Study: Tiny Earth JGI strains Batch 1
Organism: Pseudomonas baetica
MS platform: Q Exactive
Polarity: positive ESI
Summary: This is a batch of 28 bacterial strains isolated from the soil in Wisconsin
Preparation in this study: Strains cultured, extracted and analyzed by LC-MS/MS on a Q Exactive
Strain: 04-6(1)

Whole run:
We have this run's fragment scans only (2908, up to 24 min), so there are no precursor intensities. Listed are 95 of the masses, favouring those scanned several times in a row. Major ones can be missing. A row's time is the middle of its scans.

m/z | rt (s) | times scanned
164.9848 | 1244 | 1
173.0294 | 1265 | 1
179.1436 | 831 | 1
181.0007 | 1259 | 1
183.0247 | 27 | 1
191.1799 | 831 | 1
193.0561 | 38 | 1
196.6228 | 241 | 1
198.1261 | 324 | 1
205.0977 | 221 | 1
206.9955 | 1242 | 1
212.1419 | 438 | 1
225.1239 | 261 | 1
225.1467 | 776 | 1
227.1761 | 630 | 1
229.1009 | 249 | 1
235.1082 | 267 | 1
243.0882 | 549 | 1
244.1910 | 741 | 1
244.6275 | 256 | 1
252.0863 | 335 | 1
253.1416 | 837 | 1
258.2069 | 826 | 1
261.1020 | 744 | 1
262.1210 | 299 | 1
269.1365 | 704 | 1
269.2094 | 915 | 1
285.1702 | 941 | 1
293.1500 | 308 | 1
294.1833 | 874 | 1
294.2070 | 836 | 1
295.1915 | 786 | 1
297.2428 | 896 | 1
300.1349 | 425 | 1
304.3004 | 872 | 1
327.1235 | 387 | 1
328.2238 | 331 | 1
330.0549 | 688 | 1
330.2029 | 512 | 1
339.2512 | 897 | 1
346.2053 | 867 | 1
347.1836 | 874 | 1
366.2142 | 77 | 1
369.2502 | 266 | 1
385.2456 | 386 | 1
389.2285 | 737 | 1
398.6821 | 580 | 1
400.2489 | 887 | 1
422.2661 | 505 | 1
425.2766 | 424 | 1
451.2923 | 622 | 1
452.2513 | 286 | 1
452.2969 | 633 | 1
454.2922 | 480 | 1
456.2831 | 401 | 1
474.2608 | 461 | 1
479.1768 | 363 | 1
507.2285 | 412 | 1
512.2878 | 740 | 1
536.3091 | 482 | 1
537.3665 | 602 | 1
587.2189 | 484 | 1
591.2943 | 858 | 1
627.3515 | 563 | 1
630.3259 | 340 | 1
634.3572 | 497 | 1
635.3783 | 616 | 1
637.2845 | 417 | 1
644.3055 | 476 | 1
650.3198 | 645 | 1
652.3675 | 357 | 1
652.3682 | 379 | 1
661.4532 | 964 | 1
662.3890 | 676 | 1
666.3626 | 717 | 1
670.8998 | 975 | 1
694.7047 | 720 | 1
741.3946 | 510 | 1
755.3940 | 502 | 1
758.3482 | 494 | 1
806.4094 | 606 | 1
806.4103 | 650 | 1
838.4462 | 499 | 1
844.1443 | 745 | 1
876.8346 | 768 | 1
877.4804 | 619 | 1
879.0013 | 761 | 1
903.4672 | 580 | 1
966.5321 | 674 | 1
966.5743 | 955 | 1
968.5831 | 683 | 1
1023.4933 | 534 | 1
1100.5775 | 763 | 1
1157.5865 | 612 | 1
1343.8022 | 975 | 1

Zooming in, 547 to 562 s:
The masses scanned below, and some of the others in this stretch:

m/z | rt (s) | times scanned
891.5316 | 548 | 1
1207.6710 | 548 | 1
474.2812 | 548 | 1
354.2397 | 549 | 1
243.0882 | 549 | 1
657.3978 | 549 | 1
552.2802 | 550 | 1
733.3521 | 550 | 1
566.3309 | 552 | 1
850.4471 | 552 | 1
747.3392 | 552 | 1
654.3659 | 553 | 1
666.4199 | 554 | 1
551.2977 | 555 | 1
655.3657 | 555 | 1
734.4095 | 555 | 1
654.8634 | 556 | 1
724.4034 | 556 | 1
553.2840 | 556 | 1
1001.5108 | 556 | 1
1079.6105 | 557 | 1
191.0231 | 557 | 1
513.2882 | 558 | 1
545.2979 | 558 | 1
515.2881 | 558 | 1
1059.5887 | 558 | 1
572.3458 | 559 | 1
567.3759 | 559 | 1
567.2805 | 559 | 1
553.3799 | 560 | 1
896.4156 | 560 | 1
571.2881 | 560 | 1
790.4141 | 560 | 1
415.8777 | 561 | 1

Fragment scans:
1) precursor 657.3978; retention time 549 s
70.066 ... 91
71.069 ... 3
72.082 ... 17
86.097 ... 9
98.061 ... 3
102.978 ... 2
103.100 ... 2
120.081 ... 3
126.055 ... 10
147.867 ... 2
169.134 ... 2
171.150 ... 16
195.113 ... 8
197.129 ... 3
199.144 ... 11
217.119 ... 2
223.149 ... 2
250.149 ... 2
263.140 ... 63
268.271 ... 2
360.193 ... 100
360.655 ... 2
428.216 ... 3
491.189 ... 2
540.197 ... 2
Tentatively CC(C)C(N)C(=O)NC(C(=O)NC(C(=O)N1CCCC1C(=O)N1CCCC1C(=O)NC(Cc1ccccc1)C(=O)O)C(C)C)C(C)C or a related isomer (C34H52N6O7, [M+H]+). Confidence 0.67. Class: Polypeptides.

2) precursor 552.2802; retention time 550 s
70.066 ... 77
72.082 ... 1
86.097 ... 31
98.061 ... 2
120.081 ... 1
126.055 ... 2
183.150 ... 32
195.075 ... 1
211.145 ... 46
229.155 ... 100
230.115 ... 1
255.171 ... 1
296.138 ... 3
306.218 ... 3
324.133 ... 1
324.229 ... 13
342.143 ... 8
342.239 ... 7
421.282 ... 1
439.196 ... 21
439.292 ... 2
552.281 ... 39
Tentative composition C27H39N5NaO6+. Confidence 0.61.

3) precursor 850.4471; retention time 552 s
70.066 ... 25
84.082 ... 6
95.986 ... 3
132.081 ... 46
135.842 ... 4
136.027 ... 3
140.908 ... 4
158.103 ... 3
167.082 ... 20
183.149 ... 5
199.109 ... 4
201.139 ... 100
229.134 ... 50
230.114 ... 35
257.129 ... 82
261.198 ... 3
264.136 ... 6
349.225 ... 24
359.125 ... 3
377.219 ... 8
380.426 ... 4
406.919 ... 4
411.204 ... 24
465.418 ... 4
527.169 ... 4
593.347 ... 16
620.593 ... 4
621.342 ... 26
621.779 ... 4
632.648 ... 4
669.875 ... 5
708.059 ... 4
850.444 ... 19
Tentative composition C42H60N9O10+. Confidence 0.59.

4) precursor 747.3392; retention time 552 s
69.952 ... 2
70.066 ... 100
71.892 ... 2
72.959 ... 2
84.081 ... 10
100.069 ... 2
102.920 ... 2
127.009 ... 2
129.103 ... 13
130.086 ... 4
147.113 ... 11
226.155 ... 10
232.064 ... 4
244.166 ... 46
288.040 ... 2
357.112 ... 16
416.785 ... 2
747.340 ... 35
Assigned product ions: 244.166 C11H22N3O3+, 147.113 C6H15N2O2+, 129.103 C6H13N2O+, 70.066 C4H8N+. Tentative composition C35H51N6O10S+. Confidence 0.59.

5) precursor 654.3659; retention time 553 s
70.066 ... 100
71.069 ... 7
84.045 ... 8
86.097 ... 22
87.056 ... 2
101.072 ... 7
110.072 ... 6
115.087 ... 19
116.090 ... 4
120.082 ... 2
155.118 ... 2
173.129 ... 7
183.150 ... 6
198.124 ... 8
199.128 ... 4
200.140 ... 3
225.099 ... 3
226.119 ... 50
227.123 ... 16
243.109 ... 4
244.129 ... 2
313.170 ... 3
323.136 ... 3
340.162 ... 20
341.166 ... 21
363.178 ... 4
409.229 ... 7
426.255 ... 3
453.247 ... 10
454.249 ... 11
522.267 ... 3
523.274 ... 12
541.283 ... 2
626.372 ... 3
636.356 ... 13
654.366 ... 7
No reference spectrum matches. No formula scored well. Neutral losses: H2O to 636.356. Fragments with one fitting formula: 173.129 C8H17N2O2+, 115.087 C5H11N2O+, 101.072 C4H9N2O+, 86.097 C5H12N+, 84.045 C4H6NO+.

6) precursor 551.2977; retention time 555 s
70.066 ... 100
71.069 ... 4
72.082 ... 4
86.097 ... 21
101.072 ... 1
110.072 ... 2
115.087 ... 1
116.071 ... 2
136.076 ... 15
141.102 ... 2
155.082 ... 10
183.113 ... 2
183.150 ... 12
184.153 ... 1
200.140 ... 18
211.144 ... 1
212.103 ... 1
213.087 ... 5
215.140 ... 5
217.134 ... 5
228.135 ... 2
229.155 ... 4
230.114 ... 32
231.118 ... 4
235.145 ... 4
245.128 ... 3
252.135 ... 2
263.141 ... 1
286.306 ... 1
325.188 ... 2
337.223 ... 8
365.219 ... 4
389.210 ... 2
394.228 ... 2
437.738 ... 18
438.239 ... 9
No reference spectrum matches. No formula scored well. Fragments with one fitting formula: 155.082 C7H11N2O2+, 136.076 C8H10NO+, 86.097 C5H12N+.

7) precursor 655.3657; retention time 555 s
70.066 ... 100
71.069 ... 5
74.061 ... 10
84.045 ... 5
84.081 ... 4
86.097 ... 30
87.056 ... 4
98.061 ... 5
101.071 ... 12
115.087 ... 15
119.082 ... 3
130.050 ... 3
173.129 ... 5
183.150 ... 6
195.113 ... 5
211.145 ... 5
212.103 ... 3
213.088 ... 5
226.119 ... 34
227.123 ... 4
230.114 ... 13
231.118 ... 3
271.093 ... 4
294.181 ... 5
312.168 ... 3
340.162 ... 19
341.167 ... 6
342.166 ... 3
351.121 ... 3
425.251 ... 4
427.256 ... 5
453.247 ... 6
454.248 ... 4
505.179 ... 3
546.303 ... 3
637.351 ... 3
Ion C30H51N6O10+, likely [M+H]+ of C30H50N6O10; structure open. This scan alone may not settle the call. Confidence 0.72.

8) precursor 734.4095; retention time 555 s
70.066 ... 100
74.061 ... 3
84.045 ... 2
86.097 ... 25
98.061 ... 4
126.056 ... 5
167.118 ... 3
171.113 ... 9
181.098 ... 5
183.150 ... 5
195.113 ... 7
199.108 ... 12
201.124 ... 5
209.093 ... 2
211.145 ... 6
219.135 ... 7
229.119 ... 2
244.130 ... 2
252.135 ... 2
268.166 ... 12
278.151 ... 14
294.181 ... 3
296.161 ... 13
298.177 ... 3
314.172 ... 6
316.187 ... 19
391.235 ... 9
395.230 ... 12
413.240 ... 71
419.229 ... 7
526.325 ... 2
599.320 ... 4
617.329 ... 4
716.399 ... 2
Peaks explained: 316.187 C14H26N3O5+, 296.161 C14H22N3O4+, 278.151 C14H20N3O3+, 199.108 C9H15N2O3+, 86.097 C5H12N+, 70.066 C4H8N+. Tentative composition C35H56N7O10+. Confidence 0.59.

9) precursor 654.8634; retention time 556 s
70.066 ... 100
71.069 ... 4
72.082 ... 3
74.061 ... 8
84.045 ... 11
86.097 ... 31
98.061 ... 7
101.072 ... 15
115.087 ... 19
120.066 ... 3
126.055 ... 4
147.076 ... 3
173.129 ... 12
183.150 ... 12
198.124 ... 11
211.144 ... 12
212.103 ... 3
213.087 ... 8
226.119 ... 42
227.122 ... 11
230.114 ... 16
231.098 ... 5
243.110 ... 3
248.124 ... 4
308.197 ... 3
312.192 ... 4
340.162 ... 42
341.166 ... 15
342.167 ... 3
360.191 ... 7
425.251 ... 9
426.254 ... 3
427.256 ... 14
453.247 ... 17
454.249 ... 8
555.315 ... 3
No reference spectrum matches. No formula scored well. Fragments with one fitting formula: 173.129 C8H17N2O2+, 115.087 C5H11N2O+, 101.072 C4H9N2O+, 86.097 C5H12N+, 84.045 C4H6NO+.

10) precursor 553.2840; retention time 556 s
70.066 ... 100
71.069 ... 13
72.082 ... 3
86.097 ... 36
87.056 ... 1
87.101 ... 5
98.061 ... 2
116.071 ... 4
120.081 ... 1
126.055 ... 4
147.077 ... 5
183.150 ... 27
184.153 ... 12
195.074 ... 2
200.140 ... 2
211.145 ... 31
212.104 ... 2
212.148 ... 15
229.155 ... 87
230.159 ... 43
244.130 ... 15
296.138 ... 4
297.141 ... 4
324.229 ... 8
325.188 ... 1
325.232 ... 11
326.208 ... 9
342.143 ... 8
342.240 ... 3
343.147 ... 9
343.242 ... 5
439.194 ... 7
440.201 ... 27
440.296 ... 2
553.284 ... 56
Tentative composition C27H39N5NaO6+. What was isolated is the M+1 isotope of that ion. Confidence 0.63.

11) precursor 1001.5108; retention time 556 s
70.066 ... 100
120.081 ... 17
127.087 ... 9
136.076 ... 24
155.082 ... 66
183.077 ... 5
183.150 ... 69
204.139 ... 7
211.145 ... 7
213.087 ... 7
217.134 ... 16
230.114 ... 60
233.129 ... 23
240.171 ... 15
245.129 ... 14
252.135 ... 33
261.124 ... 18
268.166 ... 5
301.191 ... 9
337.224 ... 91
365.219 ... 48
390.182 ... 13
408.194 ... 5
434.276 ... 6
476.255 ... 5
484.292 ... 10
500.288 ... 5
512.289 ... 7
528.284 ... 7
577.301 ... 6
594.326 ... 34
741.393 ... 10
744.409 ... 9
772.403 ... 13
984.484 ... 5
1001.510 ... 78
Tentatively CCC(C)C(NC(=O)C1CCCN1C(=O)CNC(=O)C1CCCN1C(=O)C(Cc1ccccc1)NC(=O)C1CCCN1C(=O)C(N)Cc1ccc(O)cc1)C(=O)N1CCCC1C(=O)NC(CC(N)=O)C(=O)O or a related isomer (C50H68N10O12, [M+H]+). Confidence 0.51.
Candidates for C50H68N10O12 [M+H]+, with the chance of each: CCC(C)C(NC(=O)C1CCCN1C(=O)CNC(=O)C1CCCN1C(=O)C(Cc1ccccc1)NC(=O)C1CCCN1C(=O)C(N)Cc1ccc(O)cc1)C(=O)N1CCCC1C(=O)NC(CC(N)=O)C(=O)O 0.41 | other 0.59

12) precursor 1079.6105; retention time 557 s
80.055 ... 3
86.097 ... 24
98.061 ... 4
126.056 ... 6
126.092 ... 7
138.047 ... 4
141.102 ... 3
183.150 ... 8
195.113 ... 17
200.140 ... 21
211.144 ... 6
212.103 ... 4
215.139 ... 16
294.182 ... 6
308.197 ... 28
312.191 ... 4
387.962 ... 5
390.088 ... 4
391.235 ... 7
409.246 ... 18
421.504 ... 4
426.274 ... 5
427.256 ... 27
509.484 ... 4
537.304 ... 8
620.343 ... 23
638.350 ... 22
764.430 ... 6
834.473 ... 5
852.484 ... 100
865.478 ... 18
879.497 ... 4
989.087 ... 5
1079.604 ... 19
Tentatively CCC(C)C(NC(=O)C(N)CC(N)=O)C(=O)N1CCCC1C(=O)N1CCCC1C(=O)NC(CC(C)C)C(=O)NC(C(=O)NC(CCC(N)=O)C(=O)NC(C(=O)N1CCCC1C(=O)NC(C(=O)O)C(C)C)C(C)O)C(C)O or a related isomer (C49H82N12O15, [M+H]+). Confidence 0.52. Class: Polypeptides.

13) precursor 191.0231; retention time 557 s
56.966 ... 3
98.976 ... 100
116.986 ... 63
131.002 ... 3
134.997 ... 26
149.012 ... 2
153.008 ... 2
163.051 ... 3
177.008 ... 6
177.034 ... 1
Probably not a sample metabolite as such: calcium adduct ion, CaC5H11O5+. Confidence 0.88.

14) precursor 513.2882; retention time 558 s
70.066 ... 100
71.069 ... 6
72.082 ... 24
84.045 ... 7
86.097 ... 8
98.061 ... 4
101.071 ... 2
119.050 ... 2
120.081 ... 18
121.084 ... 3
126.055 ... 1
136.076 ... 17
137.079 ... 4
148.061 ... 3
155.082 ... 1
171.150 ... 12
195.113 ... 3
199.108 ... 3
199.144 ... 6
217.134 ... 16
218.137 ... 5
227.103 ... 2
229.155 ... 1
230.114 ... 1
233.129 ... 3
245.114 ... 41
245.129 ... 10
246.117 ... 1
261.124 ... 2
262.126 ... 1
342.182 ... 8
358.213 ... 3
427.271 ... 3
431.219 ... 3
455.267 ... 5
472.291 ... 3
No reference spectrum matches. No formula scored well. Fragments with one fitting formula: 171.150 C9H19N2O+, 136.076 C8H10NO+, 120.081 C8H10N+, 86.097 C5H12N+, 84.045 C4H6NO+.

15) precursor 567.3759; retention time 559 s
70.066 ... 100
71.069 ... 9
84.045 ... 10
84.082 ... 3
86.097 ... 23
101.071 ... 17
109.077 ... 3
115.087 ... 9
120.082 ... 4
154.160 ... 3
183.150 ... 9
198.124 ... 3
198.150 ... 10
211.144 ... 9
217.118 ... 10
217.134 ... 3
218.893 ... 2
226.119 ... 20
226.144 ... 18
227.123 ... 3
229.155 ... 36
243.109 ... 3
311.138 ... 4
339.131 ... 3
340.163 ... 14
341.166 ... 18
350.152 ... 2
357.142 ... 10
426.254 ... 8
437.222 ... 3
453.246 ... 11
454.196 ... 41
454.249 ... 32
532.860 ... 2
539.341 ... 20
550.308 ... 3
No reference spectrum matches. No formula scored well. Fragments with one fitting formula: 115.087 C5H11N2O+, 101.071 C4H9N2O+, 86.097 C5H12N+, 84.045 C4H6NO+.

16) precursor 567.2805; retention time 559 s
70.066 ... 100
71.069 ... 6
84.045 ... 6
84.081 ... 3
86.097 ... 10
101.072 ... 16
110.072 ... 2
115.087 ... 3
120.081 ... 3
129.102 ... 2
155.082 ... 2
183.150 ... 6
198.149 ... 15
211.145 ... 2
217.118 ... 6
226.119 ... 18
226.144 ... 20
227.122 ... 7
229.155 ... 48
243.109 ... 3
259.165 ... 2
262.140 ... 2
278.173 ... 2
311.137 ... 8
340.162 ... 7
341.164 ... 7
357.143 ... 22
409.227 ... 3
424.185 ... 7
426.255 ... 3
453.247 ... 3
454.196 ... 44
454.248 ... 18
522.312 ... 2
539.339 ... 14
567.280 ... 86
Tentative composition C28H40N4NaO7+. This ion alone may not settle the call. Confidence 0.88.

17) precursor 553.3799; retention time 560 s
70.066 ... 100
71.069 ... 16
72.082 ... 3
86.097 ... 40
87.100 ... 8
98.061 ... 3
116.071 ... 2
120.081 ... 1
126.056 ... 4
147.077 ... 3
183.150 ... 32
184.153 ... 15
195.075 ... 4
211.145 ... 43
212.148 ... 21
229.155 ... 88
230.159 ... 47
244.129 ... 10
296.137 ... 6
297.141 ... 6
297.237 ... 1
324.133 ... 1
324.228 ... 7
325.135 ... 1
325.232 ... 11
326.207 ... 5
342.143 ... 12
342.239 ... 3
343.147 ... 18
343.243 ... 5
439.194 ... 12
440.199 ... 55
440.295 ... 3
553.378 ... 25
Ion C28H50N5O6+, likely [M+H]+ of C28H49N5O6; structure open. What was isolated is the M+1 isotope of that ion. Confidence 0.92.

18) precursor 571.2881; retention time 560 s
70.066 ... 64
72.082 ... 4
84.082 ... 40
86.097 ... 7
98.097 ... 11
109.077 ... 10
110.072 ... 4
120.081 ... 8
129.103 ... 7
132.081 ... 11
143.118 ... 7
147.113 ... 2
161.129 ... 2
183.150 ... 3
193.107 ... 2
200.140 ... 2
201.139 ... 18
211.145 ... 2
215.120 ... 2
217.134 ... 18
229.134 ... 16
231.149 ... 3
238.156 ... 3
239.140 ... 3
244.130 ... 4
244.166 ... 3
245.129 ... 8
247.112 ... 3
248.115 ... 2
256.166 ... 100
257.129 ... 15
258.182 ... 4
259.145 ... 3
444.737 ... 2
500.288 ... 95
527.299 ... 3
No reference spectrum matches. No formula scored well. Fragments with one fitting formula: 132.081 C9H10N+, 120.081 C8H10N+, 109.077 C6H9N2+, 98.097 C6H12N+, 84.082 C5H10N+.

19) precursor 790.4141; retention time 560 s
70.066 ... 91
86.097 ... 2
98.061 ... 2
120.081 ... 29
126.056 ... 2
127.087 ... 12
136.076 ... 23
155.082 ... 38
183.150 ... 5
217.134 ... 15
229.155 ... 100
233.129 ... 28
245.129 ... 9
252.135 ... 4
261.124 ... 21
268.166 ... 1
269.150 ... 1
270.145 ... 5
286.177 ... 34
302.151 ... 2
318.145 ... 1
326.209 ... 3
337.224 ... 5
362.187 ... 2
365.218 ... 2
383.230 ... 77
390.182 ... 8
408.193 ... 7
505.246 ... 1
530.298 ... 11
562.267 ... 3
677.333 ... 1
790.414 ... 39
Likely CCC(C)C(NC(=O)C1CCCN1C(=O)CNC(=O)C1CCCN1C(=O)C(Cc1ccccc1)NC(=O)C1CCCN1C(=O)C(N)Cc1ccc(O)cc1)C(=O)O or a close isomer (C41H55N7O9, [M+H]+). Confidence 0.72.

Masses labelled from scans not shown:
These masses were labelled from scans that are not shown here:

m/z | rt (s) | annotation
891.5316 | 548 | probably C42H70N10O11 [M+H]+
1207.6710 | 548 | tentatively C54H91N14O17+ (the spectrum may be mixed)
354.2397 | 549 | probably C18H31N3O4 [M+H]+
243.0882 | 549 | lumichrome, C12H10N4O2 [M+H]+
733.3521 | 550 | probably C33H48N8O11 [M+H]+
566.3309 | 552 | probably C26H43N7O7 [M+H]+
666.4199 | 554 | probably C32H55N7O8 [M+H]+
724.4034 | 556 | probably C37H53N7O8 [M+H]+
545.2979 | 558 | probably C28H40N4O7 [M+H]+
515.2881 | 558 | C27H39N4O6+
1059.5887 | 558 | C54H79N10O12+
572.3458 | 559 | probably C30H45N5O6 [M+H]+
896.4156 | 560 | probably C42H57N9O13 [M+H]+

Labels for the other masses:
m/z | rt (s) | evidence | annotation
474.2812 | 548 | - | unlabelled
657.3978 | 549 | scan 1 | tentatively CC(C)C(N)C(=O)NC(C(=O)NC(C(=O)N1CCCC1C(=O)N1CCCC1C(=O)NC(Cc1ccccc1)C(=O)O)C(C)C)C(C)C or an isomer, C34H52N6O7 [M+H]+
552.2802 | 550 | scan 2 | tentatively C27H39N5NaO6+
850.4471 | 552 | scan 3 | tentatively C42H60N9O10+
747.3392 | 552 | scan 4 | tentatively C35H51N6O10S+
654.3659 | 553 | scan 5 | unlabelled
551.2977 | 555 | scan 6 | unlabelled
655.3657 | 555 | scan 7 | probably C30H50N6O10 [M+H]+
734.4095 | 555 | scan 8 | tentatively C35H56N7O10+
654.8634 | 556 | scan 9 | unlabelled
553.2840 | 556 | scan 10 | perhaps an isotope peak of C27H39N5NaO6+
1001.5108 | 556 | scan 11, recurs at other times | tentatively CCC(C)C(NC(=O)C1CCCN1C(=O)CNC(=O)C1CCCN1C(=O)C(Cc1ccccc1)NC(=O)C1CCCN1C(=O)C(N)Cc1ccc(O)cc1)C(=O)N1CCCC1C(=O)NC(CC(N)=O)C(=O)O or an isomer, C50H68N10O12 [M+H]+ (perhaps background, or a peak's tail)
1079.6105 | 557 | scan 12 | tentatively CCC(C)C(NC(=O)C(N)CC(N)=O)C(=O)N1CCCC1C(=O)N1CCCC1C(=O)NC(CC(C)C)C(=O)NC(C(=O)NC(CCC(N)=O)C(=O)NC(C(=O)N1CCCC1C(=O)NC(C(=O)O)C(C)C)C(C)O)C(C)O or an isomer, C49H82N12O15 [M+H]+
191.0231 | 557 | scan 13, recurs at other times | probably a calcium adduct ion (perhaps background, or a peak's tail)
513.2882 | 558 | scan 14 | unlabelled
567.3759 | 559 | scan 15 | unlabelled
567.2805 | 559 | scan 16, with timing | probably [M+Na]+ of the molecule that gives 545.2979 (C28H40N4O7)
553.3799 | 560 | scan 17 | perhaps an isotope peak of C28H50N5O6+
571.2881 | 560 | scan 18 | unlabelled
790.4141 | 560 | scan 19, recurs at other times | likely CCC(C)C(NC(=O)C1CCCN1C(=O)CNC(=O)C1CCCN1C(=O)C(Cc1ccccc1)NC(=O)C1CCCN1C(=O)C(N)Cc1ccc(O)cc1)C(=O)O or an isomer, C41H55N7O9 [M+H]+ (perhaps background, or a peak's tail)
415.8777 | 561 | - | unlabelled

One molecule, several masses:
- At 558 s, 2 masses probably come from one molecule, C28H40N4O7: 545.2979 [M+H]+ and 567.2805 [M+Na]+.